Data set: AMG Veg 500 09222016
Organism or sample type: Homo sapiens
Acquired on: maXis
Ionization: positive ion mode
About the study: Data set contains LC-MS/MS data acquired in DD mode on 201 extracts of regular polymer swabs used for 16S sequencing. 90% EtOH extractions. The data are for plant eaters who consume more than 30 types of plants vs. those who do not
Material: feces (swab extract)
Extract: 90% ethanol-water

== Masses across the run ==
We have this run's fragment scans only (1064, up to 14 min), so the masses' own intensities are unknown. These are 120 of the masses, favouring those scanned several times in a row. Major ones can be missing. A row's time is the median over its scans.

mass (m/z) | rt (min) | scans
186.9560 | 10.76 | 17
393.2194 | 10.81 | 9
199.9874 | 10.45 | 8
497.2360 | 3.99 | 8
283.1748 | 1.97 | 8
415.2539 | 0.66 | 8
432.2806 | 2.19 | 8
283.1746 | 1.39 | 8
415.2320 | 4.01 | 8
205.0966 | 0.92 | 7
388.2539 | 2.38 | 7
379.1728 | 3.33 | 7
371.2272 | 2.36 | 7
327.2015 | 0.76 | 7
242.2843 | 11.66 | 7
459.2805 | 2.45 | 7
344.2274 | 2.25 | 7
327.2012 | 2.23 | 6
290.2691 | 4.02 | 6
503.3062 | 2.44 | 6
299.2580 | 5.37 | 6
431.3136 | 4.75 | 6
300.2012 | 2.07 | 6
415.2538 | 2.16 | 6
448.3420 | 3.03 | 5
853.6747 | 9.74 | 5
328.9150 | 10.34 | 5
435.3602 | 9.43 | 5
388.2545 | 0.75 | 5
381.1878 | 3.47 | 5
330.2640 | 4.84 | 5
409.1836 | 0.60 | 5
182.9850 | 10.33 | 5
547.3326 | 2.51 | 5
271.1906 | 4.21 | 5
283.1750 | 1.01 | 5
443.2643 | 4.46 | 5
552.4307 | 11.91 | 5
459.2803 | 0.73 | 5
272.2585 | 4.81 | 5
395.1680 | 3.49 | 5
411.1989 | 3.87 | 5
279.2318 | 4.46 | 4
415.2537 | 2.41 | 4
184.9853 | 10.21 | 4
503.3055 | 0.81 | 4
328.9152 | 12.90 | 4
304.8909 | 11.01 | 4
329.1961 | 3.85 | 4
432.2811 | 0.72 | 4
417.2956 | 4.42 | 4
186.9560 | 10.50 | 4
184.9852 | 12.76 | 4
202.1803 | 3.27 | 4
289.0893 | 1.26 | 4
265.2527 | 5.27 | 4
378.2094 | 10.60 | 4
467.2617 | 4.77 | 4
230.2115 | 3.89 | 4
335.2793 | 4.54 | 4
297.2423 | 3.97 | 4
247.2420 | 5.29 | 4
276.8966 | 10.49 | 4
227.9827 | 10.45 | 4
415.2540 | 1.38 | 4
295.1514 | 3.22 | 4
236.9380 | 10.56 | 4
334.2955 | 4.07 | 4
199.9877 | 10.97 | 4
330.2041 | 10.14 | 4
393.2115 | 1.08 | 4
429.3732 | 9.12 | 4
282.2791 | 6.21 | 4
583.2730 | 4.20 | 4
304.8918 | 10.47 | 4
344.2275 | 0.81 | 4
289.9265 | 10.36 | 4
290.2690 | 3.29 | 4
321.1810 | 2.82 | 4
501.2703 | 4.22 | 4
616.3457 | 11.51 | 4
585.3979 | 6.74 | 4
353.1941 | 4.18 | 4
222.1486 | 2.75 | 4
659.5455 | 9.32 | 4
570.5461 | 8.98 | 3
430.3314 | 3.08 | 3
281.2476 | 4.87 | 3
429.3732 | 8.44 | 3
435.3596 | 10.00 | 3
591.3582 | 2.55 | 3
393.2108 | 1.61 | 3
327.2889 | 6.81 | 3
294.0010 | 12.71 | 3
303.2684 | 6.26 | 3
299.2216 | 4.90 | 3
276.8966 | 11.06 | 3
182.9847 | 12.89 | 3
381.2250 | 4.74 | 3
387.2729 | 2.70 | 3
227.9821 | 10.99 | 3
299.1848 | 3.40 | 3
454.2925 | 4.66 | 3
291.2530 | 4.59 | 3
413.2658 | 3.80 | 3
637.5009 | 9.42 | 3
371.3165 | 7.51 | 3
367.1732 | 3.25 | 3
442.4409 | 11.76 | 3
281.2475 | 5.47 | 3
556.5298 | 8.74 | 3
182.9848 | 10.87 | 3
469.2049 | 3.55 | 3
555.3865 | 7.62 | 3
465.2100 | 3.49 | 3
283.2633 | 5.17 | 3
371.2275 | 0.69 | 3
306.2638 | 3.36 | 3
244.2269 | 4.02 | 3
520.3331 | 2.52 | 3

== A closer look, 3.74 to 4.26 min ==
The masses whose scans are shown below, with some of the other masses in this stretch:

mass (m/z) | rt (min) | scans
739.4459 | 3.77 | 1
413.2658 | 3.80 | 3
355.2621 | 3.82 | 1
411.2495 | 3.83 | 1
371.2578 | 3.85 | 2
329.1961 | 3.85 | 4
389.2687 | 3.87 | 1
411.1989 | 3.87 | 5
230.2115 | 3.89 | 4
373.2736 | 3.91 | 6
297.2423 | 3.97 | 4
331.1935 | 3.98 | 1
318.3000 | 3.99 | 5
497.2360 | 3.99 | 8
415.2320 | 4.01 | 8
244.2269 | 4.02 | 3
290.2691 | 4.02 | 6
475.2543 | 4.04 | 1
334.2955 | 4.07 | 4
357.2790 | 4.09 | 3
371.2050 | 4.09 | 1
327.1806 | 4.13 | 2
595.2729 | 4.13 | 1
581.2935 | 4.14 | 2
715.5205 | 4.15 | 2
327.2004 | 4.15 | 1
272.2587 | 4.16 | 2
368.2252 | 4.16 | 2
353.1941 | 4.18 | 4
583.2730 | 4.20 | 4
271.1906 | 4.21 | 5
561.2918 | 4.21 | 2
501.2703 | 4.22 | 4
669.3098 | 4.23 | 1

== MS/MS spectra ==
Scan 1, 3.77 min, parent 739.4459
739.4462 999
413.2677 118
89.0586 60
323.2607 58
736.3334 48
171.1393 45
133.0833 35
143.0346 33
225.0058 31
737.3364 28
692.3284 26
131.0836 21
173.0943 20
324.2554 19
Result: Tentative composition C34H68NaO15+. This ion alone may not settle the call.

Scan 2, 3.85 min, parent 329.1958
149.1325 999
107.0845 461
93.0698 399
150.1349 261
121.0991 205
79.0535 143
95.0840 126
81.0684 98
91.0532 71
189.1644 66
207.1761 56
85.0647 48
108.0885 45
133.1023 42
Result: Ion C17H29O6+, likely [M+H]+ of C17H28O6; structure open. (p = 0.88). Class: Carboxylic acids and derivatives.
Annotated peaks: 79.0535 C6H7+ | 85.0647 C5H9O+ | 91.0532 C7H7+ | 93.0698 C7H9+ | 107.0845 C8H11+ | 149.1325 C11H17+

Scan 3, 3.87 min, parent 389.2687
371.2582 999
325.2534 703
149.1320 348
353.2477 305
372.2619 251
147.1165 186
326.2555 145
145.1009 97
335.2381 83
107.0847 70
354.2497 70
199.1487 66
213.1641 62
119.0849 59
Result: [M+H]+ of C24H36O4; a weak lead is 3,12-Diketocholanic acid, CC(CCC(=O)O)C1CCC2C3CCC4CC(=O)CCC4(C)C3CC(=O)C12C or something close to it. (p = 0.51). Class: Steroids and steroid derivatives.
Annotated peaks: 107.0847 C8H11+ | 119.0849 C9H11+ | 145.1009 C11H13+ | 147.1165 C11H15+ | 149.1320 C11H17+ | 353.2477 C24H33O2+ | 371.2582 C24H35O3+
Ranked candidates for C24H36O4 [M+H]+: 3,12-Diketocholanic acid, CC(CCC(=O)O)C1CCC2C3CCC4CC(=O)CCC4(C)C3CC(=O)C12C (0.32) | 7,12-Dioxo-5beta-cholan-24-oic acid, CC(CCC(=O)O)C1CCC2C3C(=O)CC4CCCCC4(C)C3CC(=O)C12C (0.05) | not listed (0.63)

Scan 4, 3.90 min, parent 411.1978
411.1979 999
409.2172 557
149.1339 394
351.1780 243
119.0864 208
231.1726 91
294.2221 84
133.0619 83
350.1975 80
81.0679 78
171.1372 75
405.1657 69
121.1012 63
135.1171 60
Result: Ion C19H32NaO8+, likely [M+Na]+ of C19H32O8; structure open.

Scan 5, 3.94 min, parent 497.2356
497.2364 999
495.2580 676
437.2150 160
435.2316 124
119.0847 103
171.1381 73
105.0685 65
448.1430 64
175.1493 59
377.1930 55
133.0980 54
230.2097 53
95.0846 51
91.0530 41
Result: By mass alone: 119.0847 C9H11+, 95.0846 C7H11+, 91.0530 C7H7+. No formula scored well. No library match.

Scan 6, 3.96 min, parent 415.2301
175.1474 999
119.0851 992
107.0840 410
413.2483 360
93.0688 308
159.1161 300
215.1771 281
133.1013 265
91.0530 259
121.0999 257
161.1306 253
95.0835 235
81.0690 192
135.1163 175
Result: Ion C21H35O8+, likely [M+H]+ of C21H34O8; structure open. (p = 0.83).
Annotated peaks: 81.0690 C6H9+ | 91.0530 C7H7+ | 93.0688 C7H9+ | 119.0851 C9H11+ | 121.0999 C9H13+ | 133.1013 C10H13+ | 135.1163 C10H15+ | 159.1161 C12H15+ | 175.1474 C13H19+
Ranked candidates for C21H34O8 [M+H]+: CC(=O)OC(C)C=CC1=C(C)CC(OC2OC(CO)C(O)C(O)C2O)CC1(C)C (in silico) (0.11) | not listed (0.89)

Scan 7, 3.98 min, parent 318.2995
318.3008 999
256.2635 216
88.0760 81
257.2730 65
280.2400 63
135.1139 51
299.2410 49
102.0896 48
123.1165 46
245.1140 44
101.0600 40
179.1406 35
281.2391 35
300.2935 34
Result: Tentative composition C18H40NO3+.

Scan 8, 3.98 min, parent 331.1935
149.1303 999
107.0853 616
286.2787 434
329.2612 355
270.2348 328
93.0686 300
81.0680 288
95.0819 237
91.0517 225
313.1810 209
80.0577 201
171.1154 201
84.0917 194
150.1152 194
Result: Neutral losses: H2O to 313.1810. By mass alone: 171.1154 C13H15+, 107.0853 C8H11+. No formula scored well. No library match.

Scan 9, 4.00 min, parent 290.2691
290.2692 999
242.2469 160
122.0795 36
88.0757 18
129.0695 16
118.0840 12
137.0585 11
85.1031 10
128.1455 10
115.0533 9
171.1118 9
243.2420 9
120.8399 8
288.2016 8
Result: Ion C16H36NO3+, likely [M+H]+ of C16H35NO3; structure open. (p = 0.77).
Annotated peaks: 88.0757 C4H10NO+ | 242.2469 C15H32NO+ | 290.2692 C16H36NO3+ precursor

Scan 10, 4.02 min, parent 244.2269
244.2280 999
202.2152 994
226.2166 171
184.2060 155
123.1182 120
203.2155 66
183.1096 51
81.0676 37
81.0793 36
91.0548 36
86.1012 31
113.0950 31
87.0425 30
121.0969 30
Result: Neutral losses: H2O to 226.2166, C2H2O to 202.2152, C2H4O2 to 184.2060. Ranked ion formulas (unconfirmed): C14H30NO2+ 0.90. Top candidate: [M+H]+ of C14H29NO2. Under C14H30NO2+: assigned ions: 226.2166 C14H28NO+, 202.2152 C12H28NO+, 184.2060 C12H26N+. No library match.

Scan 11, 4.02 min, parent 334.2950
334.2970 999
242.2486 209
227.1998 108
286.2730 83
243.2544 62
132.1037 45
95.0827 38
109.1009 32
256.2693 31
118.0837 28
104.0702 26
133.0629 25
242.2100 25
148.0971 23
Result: By mass alone: 109.1009 C8H13+, 104.0702 C4H10NO2+. No formula scored well. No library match.

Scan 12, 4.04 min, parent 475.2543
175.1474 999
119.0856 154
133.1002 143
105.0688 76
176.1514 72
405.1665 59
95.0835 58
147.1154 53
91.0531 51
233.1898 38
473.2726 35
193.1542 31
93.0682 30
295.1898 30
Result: By mass alone: 147.1154 C11H15+, 133.1002 C10H13+, 119.0856 C9H11+, 105.0688 C8H9+, 91.0531 C7H7+. No formula scored well. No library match. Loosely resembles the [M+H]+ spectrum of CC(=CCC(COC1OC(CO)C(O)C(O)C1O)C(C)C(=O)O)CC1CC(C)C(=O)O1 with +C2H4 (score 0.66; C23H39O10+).

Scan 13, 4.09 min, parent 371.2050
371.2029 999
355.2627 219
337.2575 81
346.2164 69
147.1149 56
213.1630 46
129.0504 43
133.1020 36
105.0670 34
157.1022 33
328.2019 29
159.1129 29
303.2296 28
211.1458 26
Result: Tentative composition C17H32NaO7+. This ion alone may not settle the call.

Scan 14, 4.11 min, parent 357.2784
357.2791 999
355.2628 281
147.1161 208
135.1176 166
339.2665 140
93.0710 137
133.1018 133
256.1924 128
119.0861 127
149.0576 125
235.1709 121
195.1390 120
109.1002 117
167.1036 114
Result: Composition C24H37O2+; not identified further.

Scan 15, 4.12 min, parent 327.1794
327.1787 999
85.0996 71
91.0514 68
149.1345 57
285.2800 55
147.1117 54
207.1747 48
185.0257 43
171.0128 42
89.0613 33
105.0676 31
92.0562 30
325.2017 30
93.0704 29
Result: Tentative composition C17H27O6+. A better scan would help confirm this.

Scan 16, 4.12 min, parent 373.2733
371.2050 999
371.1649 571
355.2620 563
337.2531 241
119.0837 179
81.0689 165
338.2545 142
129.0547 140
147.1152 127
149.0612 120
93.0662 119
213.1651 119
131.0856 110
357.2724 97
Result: Composition C24H37O3+; not identified further. Some main peaks are unassigned, so the spectrum may be mixed.

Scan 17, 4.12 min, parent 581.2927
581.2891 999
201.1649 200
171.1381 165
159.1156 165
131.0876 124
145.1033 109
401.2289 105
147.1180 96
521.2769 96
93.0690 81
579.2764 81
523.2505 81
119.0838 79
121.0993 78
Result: Neutral losses: C6H12O6 to 401.2289. By mass alone: 159.1156 C12H15+, 93.0690 C7H9+. No formula scored well. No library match.

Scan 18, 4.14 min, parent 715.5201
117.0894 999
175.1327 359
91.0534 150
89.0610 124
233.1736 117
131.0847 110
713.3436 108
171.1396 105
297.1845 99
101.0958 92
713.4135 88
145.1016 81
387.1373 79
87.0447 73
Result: Tentative composition C36H75O13+. Some main peaks are unassigned, so the spectrum may be mixed.

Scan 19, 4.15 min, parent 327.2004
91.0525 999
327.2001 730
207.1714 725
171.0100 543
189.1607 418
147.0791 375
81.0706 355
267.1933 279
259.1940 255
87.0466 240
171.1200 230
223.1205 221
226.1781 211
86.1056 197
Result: Tentative composition C14H31O8+. The call may need more than this one scan. Some main peaks are unassigned, so the spectrum may be mixed.

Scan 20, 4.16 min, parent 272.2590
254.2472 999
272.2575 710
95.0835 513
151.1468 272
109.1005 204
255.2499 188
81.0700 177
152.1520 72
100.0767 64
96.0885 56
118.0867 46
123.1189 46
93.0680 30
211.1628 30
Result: Tentative composition C16H34NO2+. A better scan would help confirm this. (p = 0.76).
Annotated peaks: 81.0700 C6H9+ | 109.1005 C8H13+ | 254.2472 C16H32NO+ | 272.2575 C16H34NO2+ precursor

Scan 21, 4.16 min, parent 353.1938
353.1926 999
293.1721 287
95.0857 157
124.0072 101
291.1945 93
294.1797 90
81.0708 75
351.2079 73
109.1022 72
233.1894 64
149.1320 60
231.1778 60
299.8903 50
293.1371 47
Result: Tentative composition C17H30NaO6+.

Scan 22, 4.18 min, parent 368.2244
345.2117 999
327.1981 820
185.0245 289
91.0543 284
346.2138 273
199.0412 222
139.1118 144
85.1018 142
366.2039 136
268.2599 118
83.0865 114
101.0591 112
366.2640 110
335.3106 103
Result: By mass alone: 139.1118 C9H15O+, 91.0543 C7H7+. Commonly read as 91.0543 (benzyl or tropylium), though other structures fit. No formula scored well. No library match.

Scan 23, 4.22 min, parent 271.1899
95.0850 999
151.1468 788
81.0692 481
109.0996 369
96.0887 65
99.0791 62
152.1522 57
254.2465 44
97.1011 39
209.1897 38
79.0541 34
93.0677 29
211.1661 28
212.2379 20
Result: Ion C15H27O4+, likely [M+H]+ of C15H26O4; structure open. (p = 0.87).
Annotated peaks: 81.0692 C6H9+ | 95.0850 C7H11+ | 99.0791 C6H11O+ | 151.1468 C11H19+

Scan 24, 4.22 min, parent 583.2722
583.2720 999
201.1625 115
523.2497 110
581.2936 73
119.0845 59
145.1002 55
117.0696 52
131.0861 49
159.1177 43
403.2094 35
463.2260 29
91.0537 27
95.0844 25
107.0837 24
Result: Neutral losses: C2H4O2 to 523.2497, C6H12O6 to 403.2094. By mass alone: 145.1002 C11H13+, 119.0845 C9H11+, 117.0696 C9H9+, 95.0844 C7H11+, 91.0537 C7H7+. Commonly read as 91.0537 (benzyl or tropylium), though other structures fit. No formula scored well. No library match.

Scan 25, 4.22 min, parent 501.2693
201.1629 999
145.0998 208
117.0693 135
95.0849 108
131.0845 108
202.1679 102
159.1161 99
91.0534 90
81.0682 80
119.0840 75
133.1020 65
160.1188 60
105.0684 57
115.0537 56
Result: Ion C25H41O10+, likely [M+H]+ of C25H40O10; structure open. (p = 0.80).
Annotated peaks: 91.0534 C7H7+ | 95.0849 C7H11+ | 105.0684 C8H9+ | 115.0537 C9H7+ | 117.0693 C9H9+ | 119.0840 C9H11+ | 131.0845 C10H11+ | 145.0998 C11H13+ | 159.1161 C12H15+ | 201.1629 C15H21+

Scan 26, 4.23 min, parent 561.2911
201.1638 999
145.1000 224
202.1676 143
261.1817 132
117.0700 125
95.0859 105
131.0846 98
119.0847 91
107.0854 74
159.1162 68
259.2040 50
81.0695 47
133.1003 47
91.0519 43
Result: By mass alone: 159.1162 C12H15+, 145.1000 C11H13+, 131.0846 C10H11+, 119.0847 C9H11+, 117.0700 C9H9+, 107.0854 C8H11+. No formula scored well. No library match.

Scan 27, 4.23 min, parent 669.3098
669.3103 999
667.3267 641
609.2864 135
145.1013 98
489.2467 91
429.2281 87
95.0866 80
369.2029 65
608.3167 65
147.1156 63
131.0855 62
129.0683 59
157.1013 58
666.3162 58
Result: Neutral losses: C2H4O2 to 609.2864, C6H12O6 to 489.2467. By mass alone: 147.1156 C11H15+, 145.1013 C11H13+, 131.0855 C10H11+. No formula scored well. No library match.

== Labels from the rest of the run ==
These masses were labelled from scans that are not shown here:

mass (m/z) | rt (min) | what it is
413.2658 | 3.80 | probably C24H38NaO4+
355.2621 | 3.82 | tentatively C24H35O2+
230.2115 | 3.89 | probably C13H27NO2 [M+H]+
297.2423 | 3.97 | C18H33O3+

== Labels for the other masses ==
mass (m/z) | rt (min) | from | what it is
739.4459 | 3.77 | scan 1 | tentatively C34H68NaO15+
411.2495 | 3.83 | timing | probably [M+Na]+ of the molecule that gives 389.2687 (tentatively 3,12-Diketocholanic acid or an isomer)
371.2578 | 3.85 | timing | probably [M+H-H2O]+ of the molecule that gives 389.2687 (tentatively 3,12-Diketocholanic acid or an isomer)
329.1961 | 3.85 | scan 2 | probably C17H28O6 [M+H]+
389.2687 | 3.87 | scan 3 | tentatively 3,12-Diketocholanic acid or an isomer, C24H36O4 [M+H]+
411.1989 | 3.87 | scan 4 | probably C19H32O8 [M+Na]+
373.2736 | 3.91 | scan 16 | probably C24H37O3+ (the spectrum may be mixed)
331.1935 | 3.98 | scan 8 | unknown
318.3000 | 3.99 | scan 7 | tentatively C18H40NO3+
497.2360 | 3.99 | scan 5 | unknown
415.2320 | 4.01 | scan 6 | probably C21H34O8 [M+H]+
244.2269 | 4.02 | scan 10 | unknown
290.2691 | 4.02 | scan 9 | probably C16H35NO3 [M+H]+
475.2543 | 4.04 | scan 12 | unknown
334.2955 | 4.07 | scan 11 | unknown
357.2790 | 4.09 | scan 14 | probably C24H37O2+
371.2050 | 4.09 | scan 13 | tentatively C17H32NaO7+
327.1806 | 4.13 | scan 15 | tentatively C17H27O6+
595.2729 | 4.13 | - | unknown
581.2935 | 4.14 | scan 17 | unknown
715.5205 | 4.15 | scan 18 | tentatively C36H75O13+ (the spectrum may be mixed)
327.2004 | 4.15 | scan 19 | tentatively C14H31O8+ (the spectrum may be mixed)
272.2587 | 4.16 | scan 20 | tentatively C16H34NO2+
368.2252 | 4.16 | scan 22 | unknown
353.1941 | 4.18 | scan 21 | tentatively C17H30NaO6+
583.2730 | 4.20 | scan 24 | unknown
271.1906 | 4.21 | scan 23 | probably C15H26O4 [M+H]+
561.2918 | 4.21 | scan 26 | unknown
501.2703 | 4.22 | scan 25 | probably C25H40O10 [M+H]+
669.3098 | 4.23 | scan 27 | unknown

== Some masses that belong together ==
- At 3.87 min, 3 masses probably come from one molecule, tentatively 3,12-Diketocholanic acid or an isomer (C24H36O4): 389.2687 [M+H]+, 411.2495 [M+Na]+ and 371.2578 [M+H-H2O]+.